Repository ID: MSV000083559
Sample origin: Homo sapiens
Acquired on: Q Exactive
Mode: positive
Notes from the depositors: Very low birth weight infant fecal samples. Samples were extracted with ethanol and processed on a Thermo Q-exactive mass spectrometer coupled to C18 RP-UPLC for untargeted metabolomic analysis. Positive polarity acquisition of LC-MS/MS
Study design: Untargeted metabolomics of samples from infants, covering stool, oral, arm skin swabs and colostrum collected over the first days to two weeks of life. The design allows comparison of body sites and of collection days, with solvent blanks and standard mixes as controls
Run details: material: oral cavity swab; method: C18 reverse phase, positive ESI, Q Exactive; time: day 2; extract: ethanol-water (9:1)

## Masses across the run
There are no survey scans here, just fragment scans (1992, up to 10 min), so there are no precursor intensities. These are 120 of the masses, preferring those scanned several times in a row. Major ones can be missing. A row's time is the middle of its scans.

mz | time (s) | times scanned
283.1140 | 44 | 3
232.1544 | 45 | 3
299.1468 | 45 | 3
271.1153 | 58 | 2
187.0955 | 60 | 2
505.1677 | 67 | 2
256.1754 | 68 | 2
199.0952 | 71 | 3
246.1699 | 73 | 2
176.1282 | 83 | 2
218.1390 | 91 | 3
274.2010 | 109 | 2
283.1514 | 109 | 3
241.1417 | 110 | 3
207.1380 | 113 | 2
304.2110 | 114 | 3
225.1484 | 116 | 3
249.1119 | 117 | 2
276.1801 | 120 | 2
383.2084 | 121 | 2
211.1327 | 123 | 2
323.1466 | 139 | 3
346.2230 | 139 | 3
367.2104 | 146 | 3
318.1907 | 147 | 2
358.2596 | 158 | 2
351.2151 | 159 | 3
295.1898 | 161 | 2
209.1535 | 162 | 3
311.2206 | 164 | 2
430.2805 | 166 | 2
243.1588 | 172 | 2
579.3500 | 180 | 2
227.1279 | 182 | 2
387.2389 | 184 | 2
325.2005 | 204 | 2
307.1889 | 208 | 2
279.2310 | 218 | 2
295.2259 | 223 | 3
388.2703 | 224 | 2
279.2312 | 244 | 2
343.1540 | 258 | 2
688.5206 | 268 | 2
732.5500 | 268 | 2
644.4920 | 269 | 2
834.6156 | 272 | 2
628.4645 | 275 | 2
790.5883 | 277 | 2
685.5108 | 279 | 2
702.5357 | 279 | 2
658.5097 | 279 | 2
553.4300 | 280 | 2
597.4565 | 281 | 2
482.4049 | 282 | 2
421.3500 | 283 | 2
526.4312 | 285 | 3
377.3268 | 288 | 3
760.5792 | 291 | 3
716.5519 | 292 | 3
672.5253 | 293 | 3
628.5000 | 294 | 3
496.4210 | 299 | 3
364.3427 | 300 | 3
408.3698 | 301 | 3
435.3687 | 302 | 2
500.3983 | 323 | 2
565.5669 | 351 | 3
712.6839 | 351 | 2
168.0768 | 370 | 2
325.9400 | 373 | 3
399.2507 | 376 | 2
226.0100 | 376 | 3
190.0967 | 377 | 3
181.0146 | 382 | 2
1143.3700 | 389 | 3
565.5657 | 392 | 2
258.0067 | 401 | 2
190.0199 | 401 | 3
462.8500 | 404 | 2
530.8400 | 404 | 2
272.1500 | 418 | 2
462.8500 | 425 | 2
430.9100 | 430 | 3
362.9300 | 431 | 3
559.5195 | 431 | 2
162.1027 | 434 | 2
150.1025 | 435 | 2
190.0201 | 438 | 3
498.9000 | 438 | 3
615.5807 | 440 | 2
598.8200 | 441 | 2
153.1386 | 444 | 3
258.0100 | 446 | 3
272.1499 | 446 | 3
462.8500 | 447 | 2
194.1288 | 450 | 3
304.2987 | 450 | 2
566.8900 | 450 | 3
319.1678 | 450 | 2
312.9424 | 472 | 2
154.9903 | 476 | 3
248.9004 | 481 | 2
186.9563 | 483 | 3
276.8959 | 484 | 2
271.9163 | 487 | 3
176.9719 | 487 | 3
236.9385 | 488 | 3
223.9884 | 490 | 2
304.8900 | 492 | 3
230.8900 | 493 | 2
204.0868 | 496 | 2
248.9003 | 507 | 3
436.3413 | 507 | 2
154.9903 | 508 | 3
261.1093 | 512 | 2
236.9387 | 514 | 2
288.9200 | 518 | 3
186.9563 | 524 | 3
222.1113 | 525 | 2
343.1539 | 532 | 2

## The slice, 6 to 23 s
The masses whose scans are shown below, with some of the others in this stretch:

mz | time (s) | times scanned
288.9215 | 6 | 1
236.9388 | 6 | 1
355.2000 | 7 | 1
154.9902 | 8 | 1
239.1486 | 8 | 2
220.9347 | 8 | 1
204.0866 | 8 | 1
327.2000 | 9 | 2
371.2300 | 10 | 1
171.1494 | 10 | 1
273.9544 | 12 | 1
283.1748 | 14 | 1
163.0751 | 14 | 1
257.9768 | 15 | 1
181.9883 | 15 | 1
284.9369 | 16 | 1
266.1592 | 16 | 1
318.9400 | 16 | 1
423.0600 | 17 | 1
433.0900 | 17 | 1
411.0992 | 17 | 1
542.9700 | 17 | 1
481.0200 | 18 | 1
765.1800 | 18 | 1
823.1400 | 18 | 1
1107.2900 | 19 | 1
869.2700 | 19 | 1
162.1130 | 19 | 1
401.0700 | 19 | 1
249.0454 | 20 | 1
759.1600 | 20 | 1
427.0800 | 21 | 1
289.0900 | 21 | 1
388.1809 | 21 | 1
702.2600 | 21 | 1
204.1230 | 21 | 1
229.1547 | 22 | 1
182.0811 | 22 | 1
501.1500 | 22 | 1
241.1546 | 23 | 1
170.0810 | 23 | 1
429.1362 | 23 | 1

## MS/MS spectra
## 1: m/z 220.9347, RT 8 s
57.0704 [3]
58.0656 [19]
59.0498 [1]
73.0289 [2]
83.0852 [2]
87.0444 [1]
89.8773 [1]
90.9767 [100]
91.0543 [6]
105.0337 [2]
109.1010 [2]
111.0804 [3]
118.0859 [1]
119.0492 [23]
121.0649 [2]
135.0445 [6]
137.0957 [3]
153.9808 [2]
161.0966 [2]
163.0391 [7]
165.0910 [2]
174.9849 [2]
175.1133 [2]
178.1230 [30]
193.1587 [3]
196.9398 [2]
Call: Reads as inorganic or metal-containing ion. This scan alone may not settle the call. Estimated probability 0.76.

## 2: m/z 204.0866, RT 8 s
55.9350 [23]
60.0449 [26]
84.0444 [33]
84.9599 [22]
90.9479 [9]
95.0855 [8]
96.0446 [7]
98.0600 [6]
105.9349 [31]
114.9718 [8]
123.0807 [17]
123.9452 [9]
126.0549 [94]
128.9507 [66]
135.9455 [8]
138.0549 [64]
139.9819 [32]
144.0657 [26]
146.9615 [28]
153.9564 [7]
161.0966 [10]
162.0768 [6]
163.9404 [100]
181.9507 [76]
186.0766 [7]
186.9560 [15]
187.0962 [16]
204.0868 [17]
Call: The ion is C8H14NO5+. This scan alone may not settle the call. Much of the strong signal is not assigned to this ion.

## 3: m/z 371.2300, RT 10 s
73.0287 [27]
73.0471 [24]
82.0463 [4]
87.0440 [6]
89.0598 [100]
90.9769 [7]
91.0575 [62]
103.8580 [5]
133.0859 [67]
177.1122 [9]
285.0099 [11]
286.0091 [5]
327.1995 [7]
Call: Assigned ions: 327.1995 C14H31O8+, 177.1122 C8H17O4+, 133.0859 C6H13O3+, 89.0598 C4H9O2+, 87.0440 C4H7O2+, 73.0287 C3H5O2+. Tentatively Octaethylene glycol, OCCOCCOCCOCCOCCOCCOCCOCCO (C16H34O9, [M+H]+). Estimated probability 0.51. Class: Organooxygen compounds.
Ranked candidates for C16H34O9 [M+H]+:
  Octaethylene glycol, OCCOCCOCCOCCOCCOCCOCCOCCO (0.51)
  other (0.49)

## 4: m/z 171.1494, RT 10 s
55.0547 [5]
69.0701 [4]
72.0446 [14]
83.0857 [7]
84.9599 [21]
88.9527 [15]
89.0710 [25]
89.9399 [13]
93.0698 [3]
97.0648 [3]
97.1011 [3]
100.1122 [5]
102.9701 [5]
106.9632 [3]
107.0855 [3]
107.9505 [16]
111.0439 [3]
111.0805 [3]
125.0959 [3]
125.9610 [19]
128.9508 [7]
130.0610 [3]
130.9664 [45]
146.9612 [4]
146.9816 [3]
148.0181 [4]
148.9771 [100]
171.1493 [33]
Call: Fragment formulas: 89.0710 C3H9N2O+, 72.0446 C3H6NO+. Ion formula probably C9H19N2O+. Much of the strong signal is not assigned to this ion.

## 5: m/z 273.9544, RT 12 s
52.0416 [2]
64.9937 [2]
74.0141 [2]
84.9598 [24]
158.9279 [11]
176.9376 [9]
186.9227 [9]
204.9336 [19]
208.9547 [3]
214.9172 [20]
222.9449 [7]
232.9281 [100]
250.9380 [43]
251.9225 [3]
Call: Reads as inorganic or metal-containing ion. Estimated probability 0.80.

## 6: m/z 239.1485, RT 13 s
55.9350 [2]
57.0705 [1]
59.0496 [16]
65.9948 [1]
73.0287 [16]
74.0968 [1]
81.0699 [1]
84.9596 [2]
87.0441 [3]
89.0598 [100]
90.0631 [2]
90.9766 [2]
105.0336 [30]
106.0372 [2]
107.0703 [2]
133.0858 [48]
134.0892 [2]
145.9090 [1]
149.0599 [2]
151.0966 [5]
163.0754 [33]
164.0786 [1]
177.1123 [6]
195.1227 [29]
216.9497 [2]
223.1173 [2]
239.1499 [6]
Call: Peaks explained: 195.1227 C8H19O5+, 133.0858 C6H13O3+, 105.0336 C7H5O+, 89.0598 C4H9O2+, 73.0287 C3H5O2+, 59.0496 C3H7O+. Likely pentaethylene glycol, OCCOCCOCCOCCOCCO or a close isomer (C10H22O6, [M+H]+). Estimated probability 0.73. Class: Organooxygen compounds.
Ranked candidates for C10H22O6 [M+H]+:
  pentaethylene glycol, OCCOCCOCCOCCOCCO (0.46)
  other (0.54)

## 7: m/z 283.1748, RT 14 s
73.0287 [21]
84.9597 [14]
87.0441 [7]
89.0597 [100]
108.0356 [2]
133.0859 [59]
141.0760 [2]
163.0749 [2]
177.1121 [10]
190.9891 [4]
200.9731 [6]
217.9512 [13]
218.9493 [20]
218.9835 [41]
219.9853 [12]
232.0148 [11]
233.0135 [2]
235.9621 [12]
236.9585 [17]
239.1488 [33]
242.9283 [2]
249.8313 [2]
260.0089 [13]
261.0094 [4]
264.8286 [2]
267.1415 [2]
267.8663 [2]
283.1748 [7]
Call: Fragment formulas: 239.1488 C10H23O6+, 133.0859 C6H13O3+, 89.0597 C4H9O2+, 73.0287 C3H5O2+. Tentatively Hexaethylene glycol, OCCOCCOCCOCCOCCOCCO (C12H26O7, [M+H]+). Estimated probability 0.58. Class: Organooxygen compounds.
Ranked candidates for C12H26O7 [M+H]+:
  Hexaethylene glycol, OCCOCCOCCOCCOCCOCCO (0.58)
  other (0.42)

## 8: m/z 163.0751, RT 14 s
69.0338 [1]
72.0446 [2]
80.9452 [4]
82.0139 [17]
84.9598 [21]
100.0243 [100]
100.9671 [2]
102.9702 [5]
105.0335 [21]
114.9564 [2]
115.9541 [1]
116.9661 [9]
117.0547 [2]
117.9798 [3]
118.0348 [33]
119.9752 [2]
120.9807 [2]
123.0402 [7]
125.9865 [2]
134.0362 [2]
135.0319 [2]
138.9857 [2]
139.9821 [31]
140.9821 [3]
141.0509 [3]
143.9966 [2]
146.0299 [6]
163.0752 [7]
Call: Ion formula probably C10H11O2+. May be an in-source fragment. Much of the strong signal is not assigned to this ion.

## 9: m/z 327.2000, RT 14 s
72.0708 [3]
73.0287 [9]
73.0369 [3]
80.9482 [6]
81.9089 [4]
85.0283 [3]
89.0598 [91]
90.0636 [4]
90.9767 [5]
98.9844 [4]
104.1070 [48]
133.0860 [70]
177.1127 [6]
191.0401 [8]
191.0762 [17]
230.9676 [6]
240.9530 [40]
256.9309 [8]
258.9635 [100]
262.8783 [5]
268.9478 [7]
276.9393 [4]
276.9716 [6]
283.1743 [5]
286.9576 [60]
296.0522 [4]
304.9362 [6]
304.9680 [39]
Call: Ion formula probably C14H31O8+. This scan alone may not settle the call. Much of the strong signal is not assigned to this ion.

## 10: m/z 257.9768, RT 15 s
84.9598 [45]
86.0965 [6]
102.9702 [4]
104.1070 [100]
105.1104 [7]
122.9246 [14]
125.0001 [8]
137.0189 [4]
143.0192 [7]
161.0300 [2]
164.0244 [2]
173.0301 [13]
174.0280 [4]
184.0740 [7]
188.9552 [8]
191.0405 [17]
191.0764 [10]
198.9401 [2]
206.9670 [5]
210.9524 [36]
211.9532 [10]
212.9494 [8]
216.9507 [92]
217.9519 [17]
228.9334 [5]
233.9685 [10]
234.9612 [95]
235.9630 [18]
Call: Reads as inorganic or metal-containing ion. This scan alone may not settle the call. Estimated probability 0.78.

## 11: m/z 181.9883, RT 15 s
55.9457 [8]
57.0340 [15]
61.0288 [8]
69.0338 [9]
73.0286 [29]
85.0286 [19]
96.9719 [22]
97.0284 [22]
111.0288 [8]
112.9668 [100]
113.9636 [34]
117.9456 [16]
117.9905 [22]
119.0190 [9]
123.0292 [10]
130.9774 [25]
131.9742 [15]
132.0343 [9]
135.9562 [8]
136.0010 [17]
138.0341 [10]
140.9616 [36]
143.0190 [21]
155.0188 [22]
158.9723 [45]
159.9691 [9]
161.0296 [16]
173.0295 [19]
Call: Reads as inorganic or metal-containing ion. This scan alone may not settle the call. Estimated probability 0.78.

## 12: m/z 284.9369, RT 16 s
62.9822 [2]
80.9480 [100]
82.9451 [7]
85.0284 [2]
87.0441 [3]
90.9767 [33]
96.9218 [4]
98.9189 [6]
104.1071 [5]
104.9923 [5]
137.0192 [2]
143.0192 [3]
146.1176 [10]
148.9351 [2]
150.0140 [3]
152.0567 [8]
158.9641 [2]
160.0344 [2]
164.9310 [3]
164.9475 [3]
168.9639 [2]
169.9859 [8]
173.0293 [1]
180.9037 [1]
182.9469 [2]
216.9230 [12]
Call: Reads as inorganic or metal-containing ion. Estimated probability 0.80.

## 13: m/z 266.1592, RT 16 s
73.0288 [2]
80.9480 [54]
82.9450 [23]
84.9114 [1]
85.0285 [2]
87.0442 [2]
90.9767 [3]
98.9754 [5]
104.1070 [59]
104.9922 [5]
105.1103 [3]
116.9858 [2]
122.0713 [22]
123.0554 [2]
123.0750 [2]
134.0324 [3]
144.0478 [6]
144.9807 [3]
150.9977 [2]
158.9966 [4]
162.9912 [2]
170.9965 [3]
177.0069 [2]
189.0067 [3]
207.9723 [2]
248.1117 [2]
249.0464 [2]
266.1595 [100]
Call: Ion formula probably C11H24NO6+. This scan alone may not settle the call.

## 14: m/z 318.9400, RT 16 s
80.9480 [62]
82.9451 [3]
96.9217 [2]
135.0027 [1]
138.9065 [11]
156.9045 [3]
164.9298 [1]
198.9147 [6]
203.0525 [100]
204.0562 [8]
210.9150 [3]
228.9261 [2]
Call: Reads as inorganic or metal-containing ion. Estimated probability 0.80.

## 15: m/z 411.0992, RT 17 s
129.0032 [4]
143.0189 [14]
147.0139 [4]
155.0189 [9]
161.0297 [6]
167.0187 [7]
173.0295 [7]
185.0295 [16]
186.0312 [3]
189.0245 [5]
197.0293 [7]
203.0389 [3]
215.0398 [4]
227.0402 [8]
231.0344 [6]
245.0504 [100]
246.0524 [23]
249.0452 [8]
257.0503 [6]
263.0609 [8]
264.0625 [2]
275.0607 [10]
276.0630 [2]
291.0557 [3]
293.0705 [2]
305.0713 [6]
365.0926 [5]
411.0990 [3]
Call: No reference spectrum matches. Ranked ion formulas (unconfirmed): C12H19N4O12+, score 0.19.

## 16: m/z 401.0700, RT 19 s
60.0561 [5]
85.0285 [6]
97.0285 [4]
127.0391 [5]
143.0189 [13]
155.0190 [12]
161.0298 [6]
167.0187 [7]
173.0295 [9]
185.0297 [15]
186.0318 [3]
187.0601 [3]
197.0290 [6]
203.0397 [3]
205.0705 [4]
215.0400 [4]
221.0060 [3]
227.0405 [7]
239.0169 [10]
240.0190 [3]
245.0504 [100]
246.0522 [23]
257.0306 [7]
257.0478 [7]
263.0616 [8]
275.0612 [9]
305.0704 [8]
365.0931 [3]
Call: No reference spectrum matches. Ranked ion formulas (unconfirmed): C10H18N4O11P+, score 0.14. Precursor loses C6H10O5 to 239.0169. Fragments with one fitting formula: 85.0285 C4H5O2+.

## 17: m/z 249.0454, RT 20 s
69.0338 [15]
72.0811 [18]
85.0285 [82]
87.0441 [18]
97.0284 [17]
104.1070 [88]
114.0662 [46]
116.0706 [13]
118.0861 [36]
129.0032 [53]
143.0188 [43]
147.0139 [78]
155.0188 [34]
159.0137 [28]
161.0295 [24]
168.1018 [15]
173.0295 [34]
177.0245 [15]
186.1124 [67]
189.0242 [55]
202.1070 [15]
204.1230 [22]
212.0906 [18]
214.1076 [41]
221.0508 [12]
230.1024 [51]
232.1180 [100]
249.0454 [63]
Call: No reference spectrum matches. No confident formula. Precursor loses CO to 221.0508, C2H4O2 to 189.0242.

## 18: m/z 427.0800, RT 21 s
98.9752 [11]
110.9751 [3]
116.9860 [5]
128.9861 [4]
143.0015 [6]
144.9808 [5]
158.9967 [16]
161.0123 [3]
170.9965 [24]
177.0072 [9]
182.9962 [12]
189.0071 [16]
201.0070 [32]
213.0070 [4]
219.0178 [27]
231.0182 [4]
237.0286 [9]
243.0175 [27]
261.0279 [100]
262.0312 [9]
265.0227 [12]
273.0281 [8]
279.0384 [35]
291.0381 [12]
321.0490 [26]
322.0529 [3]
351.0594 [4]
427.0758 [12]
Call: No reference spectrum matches. Ranked ion formulas (unconfirmed): C17H19N2O9S+, score 0.60. The first would be C17H18N2O9S as [M+H]+. Assuming C17H19N2O9S+: fragment formulas: 321.0490 C17H9N2O5+, 201.0070 C4H9O7S+.

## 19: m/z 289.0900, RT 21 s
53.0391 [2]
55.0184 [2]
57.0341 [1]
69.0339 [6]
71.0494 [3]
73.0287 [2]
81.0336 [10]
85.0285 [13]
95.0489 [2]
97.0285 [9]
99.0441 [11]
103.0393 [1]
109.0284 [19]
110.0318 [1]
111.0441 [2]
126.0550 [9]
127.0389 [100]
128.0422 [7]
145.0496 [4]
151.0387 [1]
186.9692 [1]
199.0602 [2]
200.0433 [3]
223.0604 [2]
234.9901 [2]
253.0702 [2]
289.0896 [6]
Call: Fragment formulas: 127.0389 C6H7O3+, 109.0284 C6H5O2+, 99.0441 C5H7O2+, 97.0285 C5H5O2+, 85.0285 C4H5O2+, 81.0336 C5H5O+. The ion is C12H17O8+. Estimated probability 1.00.

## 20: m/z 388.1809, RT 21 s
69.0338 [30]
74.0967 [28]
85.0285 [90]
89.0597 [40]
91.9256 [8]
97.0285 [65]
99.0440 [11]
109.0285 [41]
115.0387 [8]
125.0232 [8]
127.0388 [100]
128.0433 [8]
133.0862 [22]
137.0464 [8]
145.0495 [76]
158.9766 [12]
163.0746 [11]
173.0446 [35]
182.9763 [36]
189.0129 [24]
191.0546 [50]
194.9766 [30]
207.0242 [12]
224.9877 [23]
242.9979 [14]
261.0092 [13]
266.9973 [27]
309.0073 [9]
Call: Assigned product ions: 127.0388 C6H7O3+, 85.0285 C4H5O2+. The ion is C14H30NO11+. Estimated probability 0.97.

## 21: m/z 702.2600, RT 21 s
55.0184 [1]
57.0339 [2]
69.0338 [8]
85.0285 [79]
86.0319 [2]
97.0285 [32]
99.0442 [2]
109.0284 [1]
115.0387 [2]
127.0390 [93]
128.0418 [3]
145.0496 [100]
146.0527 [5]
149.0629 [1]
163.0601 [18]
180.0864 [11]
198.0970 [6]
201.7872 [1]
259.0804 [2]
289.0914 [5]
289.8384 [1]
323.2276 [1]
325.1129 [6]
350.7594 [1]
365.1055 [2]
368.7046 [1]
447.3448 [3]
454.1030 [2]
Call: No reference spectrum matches. Ranked ion formulas (unconfirmed): C31H44NO17+, score 0.46. Fragments with one fitting formula: 85.0285 C4H5O2+.

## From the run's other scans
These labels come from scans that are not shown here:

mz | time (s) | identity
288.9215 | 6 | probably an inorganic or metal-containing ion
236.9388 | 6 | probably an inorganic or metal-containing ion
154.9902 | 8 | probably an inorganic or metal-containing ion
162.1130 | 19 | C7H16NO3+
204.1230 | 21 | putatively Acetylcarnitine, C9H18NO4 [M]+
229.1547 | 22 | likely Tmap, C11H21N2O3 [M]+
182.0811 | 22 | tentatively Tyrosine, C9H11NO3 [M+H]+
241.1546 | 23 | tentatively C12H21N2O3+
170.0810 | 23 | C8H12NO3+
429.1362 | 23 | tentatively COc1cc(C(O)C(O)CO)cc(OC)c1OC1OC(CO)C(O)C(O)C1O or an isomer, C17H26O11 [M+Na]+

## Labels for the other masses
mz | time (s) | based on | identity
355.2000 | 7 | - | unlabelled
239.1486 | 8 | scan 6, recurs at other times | likely pentaethylene glycol or an isomer, C10H22O6 [M+H]+, usually a lab contaminant (perhaps background, or a peak's tail)
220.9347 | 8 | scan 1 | probably an inorganic or metal-containing ion
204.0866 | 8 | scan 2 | probably C8H14NO5+ (the spectrum may be mixed)
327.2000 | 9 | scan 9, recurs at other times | tentatively C14H31O8+ (the spectrum may be mixed) (perhaps background, or a peak's tail)
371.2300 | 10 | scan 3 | tentatively Octaethylene glycol, C16H34O9 [M+H]+, usually a lab contaminant
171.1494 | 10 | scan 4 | tentatively C9H19N2O+ (the spectrum may be mixed)
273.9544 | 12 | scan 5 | probably an inorganic or metal-containing ion
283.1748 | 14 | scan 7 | tentatively Hexaethylene glycol, C12H26O7 [M+H]+, usually a lab contaminant
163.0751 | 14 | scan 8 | tentatively C10H11O2+ (the spectrum may be mixed)
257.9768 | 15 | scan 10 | probably an inorganic or metal-containing ion
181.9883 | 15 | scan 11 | probably an inorganic or metal-containing ion
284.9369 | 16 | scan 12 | probably an inorganic or metal-containing ion
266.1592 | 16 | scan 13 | tentatively C11H24NO6+
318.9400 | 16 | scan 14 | probably an inorganic or metal-containing ion
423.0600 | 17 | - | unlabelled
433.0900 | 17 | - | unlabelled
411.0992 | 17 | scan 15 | unlabelled
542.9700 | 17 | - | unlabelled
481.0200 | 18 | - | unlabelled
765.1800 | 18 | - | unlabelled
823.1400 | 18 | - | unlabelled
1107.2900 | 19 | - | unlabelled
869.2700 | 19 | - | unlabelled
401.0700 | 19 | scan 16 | unlabelled
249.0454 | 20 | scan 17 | unlabelled
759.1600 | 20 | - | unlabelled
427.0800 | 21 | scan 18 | unlabelled
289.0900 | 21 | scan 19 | C12H17O8+
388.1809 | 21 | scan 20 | C14H30NO11+
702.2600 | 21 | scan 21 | unlabelled
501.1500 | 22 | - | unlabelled